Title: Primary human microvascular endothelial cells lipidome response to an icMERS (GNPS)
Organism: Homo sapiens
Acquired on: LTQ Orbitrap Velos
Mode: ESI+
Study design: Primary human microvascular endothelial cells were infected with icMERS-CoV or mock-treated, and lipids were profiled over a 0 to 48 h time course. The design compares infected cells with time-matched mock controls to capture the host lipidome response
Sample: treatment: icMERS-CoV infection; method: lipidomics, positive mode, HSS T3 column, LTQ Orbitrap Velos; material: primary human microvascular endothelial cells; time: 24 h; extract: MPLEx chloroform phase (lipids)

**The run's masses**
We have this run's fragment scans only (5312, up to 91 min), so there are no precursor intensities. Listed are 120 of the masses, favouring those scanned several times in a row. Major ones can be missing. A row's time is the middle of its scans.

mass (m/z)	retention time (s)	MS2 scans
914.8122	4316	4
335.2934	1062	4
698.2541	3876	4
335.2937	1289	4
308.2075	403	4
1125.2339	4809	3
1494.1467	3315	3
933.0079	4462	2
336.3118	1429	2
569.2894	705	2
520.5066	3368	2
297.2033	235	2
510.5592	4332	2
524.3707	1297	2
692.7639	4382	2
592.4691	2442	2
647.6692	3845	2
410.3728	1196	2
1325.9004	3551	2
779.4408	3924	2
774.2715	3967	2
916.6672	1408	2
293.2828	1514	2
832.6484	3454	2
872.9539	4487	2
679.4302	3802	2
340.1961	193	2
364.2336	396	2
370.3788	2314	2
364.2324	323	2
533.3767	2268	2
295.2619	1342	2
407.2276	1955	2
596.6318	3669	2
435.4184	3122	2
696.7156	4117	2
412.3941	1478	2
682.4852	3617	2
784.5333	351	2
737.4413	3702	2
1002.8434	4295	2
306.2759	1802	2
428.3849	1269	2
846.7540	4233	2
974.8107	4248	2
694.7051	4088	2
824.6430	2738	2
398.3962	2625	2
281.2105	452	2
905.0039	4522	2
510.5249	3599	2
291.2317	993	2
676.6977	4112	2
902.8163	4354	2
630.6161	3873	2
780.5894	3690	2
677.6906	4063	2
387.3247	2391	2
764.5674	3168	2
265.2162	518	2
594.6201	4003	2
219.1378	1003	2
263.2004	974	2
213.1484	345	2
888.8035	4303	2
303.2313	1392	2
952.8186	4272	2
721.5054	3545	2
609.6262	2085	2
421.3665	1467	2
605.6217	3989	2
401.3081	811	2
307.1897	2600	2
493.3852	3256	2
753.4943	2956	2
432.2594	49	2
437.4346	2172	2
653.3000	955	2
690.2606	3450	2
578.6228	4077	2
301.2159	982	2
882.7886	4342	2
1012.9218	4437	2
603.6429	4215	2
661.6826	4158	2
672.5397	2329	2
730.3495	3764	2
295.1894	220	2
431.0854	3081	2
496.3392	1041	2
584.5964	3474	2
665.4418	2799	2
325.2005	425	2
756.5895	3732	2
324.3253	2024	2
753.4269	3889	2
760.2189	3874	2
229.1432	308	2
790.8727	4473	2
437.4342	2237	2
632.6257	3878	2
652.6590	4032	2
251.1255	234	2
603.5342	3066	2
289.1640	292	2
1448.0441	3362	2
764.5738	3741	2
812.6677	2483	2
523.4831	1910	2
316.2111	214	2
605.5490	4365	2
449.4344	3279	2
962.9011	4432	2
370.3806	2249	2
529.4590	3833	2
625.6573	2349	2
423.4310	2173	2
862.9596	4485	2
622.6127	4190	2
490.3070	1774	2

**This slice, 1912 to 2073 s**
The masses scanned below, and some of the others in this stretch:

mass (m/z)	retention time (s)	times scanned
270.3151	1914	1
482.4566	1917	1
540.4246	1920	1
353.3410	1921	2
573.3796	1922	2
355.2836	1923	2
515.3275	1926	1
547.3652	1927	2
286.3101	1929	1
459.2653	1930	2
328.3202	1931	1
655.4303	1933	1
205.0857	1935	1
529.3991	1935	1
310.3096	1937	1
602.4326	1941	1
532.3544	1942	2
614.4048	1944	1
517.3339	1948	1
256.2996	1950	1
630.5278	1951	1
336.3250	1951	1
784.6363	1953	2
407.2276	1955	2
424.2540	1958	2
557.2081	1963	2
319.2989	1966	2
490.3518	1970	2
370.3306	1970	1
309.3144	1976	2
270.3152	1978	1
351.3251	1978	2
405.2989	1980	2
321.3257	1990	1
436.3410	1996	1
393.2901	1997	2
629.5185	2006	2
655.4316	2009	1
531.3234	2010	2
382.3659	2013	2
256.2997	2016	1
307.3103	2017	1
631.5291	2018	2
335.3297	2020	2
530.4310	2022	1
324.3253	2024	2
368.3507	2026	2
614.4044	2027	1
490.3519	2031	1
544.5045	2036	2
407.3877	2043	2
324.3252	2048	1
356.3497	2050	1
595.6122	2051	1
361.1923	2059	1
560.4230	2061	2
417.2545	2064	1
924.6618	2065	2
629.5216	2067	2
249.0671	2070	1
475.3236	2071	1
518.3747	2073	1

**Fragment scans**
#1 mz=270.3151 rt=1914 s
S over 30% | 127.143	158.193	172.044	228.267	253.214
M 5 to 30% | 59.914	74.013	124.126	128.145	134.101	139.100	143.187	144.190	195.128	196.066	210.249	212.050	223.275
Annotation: Tentative composition C18H40N+. Much of the strong signal is not assigned to this ion.

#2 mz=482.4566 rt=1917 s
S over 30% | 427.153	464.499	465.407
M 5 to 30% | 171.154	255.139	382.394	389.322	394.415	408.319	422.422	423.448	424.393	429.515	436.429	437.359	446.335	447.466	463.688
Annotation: Tentative composition C30H60NO3+. Another ion of the same compound would help confirm this. Much of the strong signal is not assigned to this ion.

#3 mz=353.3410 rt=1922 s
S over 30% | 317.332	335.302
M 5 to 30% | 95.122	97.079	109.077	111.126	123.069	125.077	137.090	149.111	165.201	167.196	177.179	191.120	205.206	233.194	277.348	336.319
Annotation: The ion is C23H45O2+. This scan alone may not settle the call. Much of the strong signal is not assigned to this ion.

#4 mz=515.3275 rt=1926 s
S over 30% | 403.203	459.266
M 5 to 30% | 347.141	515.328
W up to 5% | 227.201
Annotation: Likely formula C31H47O4P ([M+H]+, ion C31H48O4P+). (p = 0.85).
Peaks:
- 347.141 C19H24O4P+
- 403.203 C23H32O4P+
- 459.266 C27H40O4P+ loss of C4H8
- 515.328 precursor

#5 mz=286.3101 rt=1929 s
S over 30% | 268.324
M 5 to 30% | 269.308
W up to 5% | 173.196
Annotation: The ion is C18H40NO+. This scan alone may not settle the call.

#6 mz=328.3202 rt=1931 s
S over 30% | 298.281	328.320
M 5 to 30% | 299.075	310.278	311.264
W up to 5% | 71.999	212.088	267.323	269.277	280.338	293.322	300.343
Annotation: Tentative composition C20H42NO2+. Much of the strong signal is not assigned to this ion.

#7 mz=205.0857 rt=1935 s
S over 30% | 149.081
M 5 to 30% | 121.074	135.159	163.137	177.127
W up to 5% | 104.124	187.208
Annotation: Tentative composition C12H13O3+. This scan alone may not settle the call. Much of the strong signal is not assigned to this ion.

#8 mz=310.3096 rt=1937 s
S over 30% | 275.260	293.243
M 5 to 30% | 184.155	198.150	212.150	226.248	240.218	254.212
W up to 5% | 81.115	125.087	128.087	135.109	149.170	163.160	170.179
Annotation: Tentative composition C20H40NO+. Much of the strong signal is not assigned to this ion.

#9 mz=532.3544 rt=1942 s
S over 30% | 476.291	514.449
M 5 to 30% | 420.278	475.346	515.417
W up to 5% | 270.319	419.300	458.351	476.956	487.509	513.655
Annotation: Tentative composition C31H51NO4P+. Another ion of the same compound would help confirm this. (p = 0.73).
Peaks:
- 476.291 C27H43NO4P+ loss of C4H8

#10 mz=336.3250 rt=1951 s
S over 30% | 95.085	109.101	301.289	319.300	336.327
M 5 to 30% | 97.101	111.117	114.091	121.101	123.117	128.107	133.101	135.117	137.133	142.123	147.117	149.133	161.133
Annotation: Tentatively the lipid FA 22:2 amide (C22H41NO, [M+H]+). (p = 0.80).
Peaks:
- 95.085 C7H11+
- 97.101 C7H13+
- 109.101 C8H13+
- 111.117 C8H15+
- 114.091 C6H12NO+
- 121.101 C9H13+
- 123.117 C9H15+
- 128.107 C7H14NO+
- 133.101 C10H13+
- 135.117 C10H15+
- 137.133 C10H17+
- 142.123 C8H16NO+
- 147.117 C11H15+
- 149.133 C11H17+
- 161.133 C12H17+
- 301.289 C22H37+ loss of H2O + NH3
- 319.300 C22H39O+ loss of NH3
- 336.327 precursor

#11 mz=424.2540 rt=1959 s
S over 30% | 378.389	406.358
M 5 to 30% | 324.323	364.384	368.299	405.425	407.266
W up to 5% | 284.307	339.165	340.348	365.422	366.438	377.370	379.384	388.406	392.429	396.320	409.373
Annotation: Tentative composition C20H42NO4S2+. Another ion of the same compound would help confirm this. Much of the strong signal is not assigned to this ion.

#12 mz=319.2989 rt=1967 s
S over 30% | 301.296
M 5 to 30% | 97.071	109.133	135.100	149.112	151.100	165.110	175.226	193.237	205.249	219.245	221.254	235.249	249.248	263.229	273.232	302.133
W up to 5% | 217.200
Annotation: The ion is C22H39O+. This scan alone may not settle the call. Much of the strong signal is not assigned to this ion.

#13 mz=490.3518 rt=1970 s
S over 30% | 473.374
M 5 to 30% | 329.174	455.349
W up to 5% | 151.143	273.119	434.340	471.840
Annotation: Tentative composition C29H48NO5+. This scan alone may not settle the call. Much of the strong signal is not assigned to this ion.

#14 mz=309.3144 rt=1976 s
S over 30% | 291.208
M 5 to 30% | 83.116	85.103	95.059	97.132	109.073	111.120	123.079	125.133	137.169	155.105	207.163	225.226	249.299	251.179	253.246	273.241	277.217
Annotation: The ion is C21H41O+. This scan alone may not settle the call. Much of the strong signal is not assigned to this ion.

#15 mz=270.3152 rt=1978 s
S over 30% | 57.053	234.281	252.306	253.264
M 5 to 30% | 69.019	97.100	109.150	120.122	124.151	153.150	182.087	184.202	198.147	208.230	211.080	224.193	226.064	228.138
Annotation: The ion is C18H40N+.

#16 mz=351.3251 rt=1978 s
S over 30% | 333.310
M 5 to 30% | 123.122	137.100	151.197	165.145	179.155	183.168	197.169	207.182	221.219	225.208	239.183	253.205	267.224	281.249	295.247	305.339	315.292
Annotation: Tentative composition C23H43O2+. This scan alone may not settle the call.

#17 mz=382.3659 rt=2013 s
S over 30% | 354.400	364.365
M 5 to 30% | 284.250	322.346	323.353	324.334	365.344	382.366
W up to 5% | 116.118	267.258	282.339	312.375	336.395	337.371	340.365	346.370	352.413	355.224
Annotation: The ion is C24H48NO2+. This scan alone may not settle the call. Much of the strong signal is not assigned to this ion.

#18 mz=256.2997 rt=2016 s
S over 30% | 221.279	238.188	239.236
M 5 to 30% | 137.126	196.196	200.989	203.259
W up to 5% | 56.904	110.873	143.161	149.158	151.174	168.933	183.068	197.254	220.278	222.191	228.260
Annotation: Tentative composition C17H38N+. Much of the strong signal is not assigned to this ion.

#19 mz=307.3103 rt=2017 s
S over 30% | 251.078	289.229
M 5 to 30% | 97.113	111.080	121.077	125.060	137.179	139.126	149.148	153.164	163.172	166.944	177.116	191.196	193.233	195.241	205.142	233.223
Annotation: Small ions: 153.164 C11H21+.

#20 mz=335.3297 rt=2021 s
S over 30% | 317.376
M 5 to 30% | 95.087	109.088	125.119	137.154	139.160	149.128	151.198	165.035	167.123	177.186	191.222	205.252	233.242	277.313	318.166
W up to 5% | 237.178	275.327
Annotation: The ion is C23H43O+. This scan alone may not settle the call. Much of the strong signal is not assigned to this ion.

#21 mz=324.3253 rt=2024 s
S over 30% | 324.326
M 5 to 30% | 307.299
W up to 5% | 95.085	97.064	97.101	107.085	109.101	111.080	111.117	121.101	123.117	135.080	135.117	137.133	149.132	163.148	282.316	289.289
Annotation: Tentatively the lipid FA 21:1 amide (C21H41NO, [M+H]+). (p = 0.63).
Peaks:
- 95.085 C7H11+
- 97.064 C6H9O+
- 97.101 C7H13+
- 107.085 C8H11+
- 109.101 C8H13+
- 111.080 C7H11O+
- 111.117 C8H15+
- 121.101 C9H13+
- 123.117 C9H15+
- 135.117 C10H15+
- 137.133 C10H17+
- 149.132 C11H17+
- 163.148 C12H19+
- 282.316 C19H40N+ loss of C2H2O
- 289.289 C21H37+ loss of H2O + NH3
- 307.299 C21H39O+ loss of NH3
- 324.326 precursor

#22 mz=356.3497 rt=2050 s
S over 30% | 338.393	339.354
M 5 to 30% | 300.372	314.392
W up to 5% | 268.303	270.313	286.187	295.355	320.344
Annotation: Tentative composition C22H46NO2+. This scan alone may not settle the call. Much of the strong signal is not assigned to this ion.

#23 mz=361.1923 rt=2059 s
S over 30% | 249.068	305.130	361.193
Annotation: Tentative composition C21H30O3P+. (p = 0.63). Class: Benzene and substituted derivatives.
Peaks:
- 249.068 C13H14O3P+
- 305.130 C17H22O3P+ loss of C4H8
- 361.193 precursor
Possible structures for C21H29O3P [M+H]+ (probability):
- CC(C)(C)c1ccc(OP(C)(=O)Oc2ccc(C(C)(C)C)cc2)cc1 0.13
- CC(C)(C)c1ccccc1OP(C)(=O)Oc1ccccc1C(C)(C)C (in silico) 0.03
- none of these 0.84

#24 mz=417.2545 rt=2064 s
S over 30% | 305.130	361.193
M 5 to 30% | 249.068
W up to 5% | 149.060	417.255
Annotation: Likely formula C25H37O3P ([M+H]+, ion C25H38O3P+). (p = 0.89). Class: Benzene and substituted derivatives.
Peaks:
- 249.068 C13H14O3P+
- 305.130 C17H22O3P+
- 361.193 C21H30O3P+ loss of C4H8
- 417.255 precursor
Possible structures for C25H37O3P [M+H]+ (probability):
- CC(C)(C)c1ccc(OP(C)(=O)Oc2ccc(C(C)(C)C)cc2C(C)(C)C)cc1 (in silico) 0.08
- Cc1ccc(OP(O)Oc2ccc(C(C)(C)C)cc2C(C)(C)C)c(C(C)(C)C)c1 0.05
- Cc1cc(C(C)(C)C)ccc1OP(O)Oc1ccc(C(C)(C)C)cc1C(C)(C)C 0.04
- none of these 0.83

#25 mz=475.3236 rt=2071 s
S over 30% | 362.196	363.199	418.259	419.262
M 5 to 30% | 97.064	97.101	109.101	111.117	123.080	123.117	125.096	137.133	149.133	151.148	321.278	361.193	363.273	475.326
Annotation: Mass differences fit C4H8 to 419.262. Small ions: 151.148 C11H19+, 149.133 C11H17+, 137.133 C10H17+, 123.117 C9H15+, 123.080 C8H11O+, 111.117 C8H15+, 109.101 C8H13+, 97.101 C7H13+.

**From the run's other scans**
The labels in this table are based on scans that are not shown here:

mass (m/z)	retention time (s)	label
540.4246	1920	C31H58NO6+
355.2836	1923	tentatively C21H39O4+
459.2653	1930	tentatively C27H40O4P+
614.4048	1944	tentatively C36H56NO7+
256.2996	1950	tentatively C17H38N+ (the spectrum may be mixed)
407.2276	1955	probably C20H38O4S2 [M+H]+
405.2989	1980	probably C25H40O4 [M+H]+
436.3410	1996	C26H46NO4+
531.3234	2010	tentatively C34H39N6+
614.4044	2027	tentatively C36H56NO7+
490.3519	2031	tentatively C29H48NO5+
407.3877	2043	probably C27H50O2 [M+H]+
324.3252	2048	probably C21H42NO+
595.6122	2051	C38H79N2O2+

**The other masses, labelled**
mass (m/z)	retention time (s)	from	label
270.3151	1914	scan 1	tentatively C18H40N+ (the spectrum may be mixed)
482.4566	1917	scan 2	tentatively C30H60NO3+ (the spectrum may be mixed)
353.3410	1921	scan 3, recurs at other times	probably C23H45O2+ (the spectrum may be mixed) (perhaps background, or a peak's tail)
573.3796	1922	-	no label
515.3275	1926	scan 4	probably C31H47O4P [M+H]+
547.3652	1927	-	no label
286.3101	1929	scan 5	probably C18H40NO+
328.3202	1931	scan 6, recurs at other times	tentatively C20H42NO2+ (the spectrum may be mixed) (perhaps background, or a peak's tail)
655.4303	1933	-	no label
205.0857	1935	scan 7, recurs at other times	tentatively C12H13O3+ (the spectrum may be mixed) (perhaps background, or a peak's tail)
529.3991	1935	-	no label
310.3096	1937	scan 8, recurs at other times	tentatively C20H40NO+ (the spectrum may be mixed) (perhaps background, or a peak's tail)
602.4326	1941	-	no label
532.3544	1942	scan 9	tentatively C31H51NO4P+
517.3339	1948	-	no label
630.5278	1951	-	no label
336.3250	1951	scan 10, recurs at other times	tentatively FA 22:2 amide, C22H41NO [M+H]+, usually a lab contaminant (perhaps background, or a peak's tail)
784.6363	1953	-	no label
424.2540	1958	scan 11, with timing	probably [M+NH4]+ of the molecule that gives 407.2276 (C20H38O4S2)
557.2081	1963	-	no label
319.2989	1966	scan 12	probably C22H39O+ (the spectrum may be mixed)
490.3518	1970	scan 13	tentatively C29H48NO5+ (the spectrum may be mixed)
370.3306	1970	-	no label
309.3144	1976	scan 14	probably C21H41O+ (the spectrum may be mixed)
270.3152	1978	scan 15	probably C18H40N+
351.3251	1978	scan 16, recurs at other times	tentatively C23H43O2+ (perhaps background, or a peak's tail)
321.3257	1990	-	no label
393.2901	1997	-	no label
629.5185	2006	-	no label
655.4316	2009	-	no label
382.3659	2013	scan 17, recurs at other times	probably C24H48NO2+ (the spectrum may be mixed) (perhaps background, or a peak's tail)
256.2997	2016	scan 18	tentatively C17H38N+ (the spectrum may be mixed)
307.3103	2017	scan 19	no label
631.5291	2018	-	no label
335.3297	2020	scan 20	probably C23H43O+ (the spectrum may be mixed)
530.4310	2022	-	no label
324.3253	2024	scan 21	tentatively FA 21:1 amide, C21H41NO [M+H]+, usually a lab contaminant
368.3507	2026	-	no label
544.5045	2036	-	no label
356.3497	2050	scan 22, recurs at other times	tentatively C22H46NO2+ (the spectrum may be mixed) (perhaps background, or a peak's tail)
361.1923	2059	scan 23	tentatively C21H30O3P+
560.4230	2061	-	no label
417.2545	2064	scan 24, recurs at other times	probably C25H37O3P [M+H]+ (perhaps background, or a peak's tail)
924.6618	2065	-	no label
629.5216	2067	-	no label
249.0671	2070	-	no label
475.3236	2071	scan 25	no label
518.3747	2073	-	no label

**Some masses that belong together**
- At 1955 s, 2 masses probably come from one molecule, C20H38O4S2: 407.2276 [M+H]+ and 424.2540 [M+NH4]+.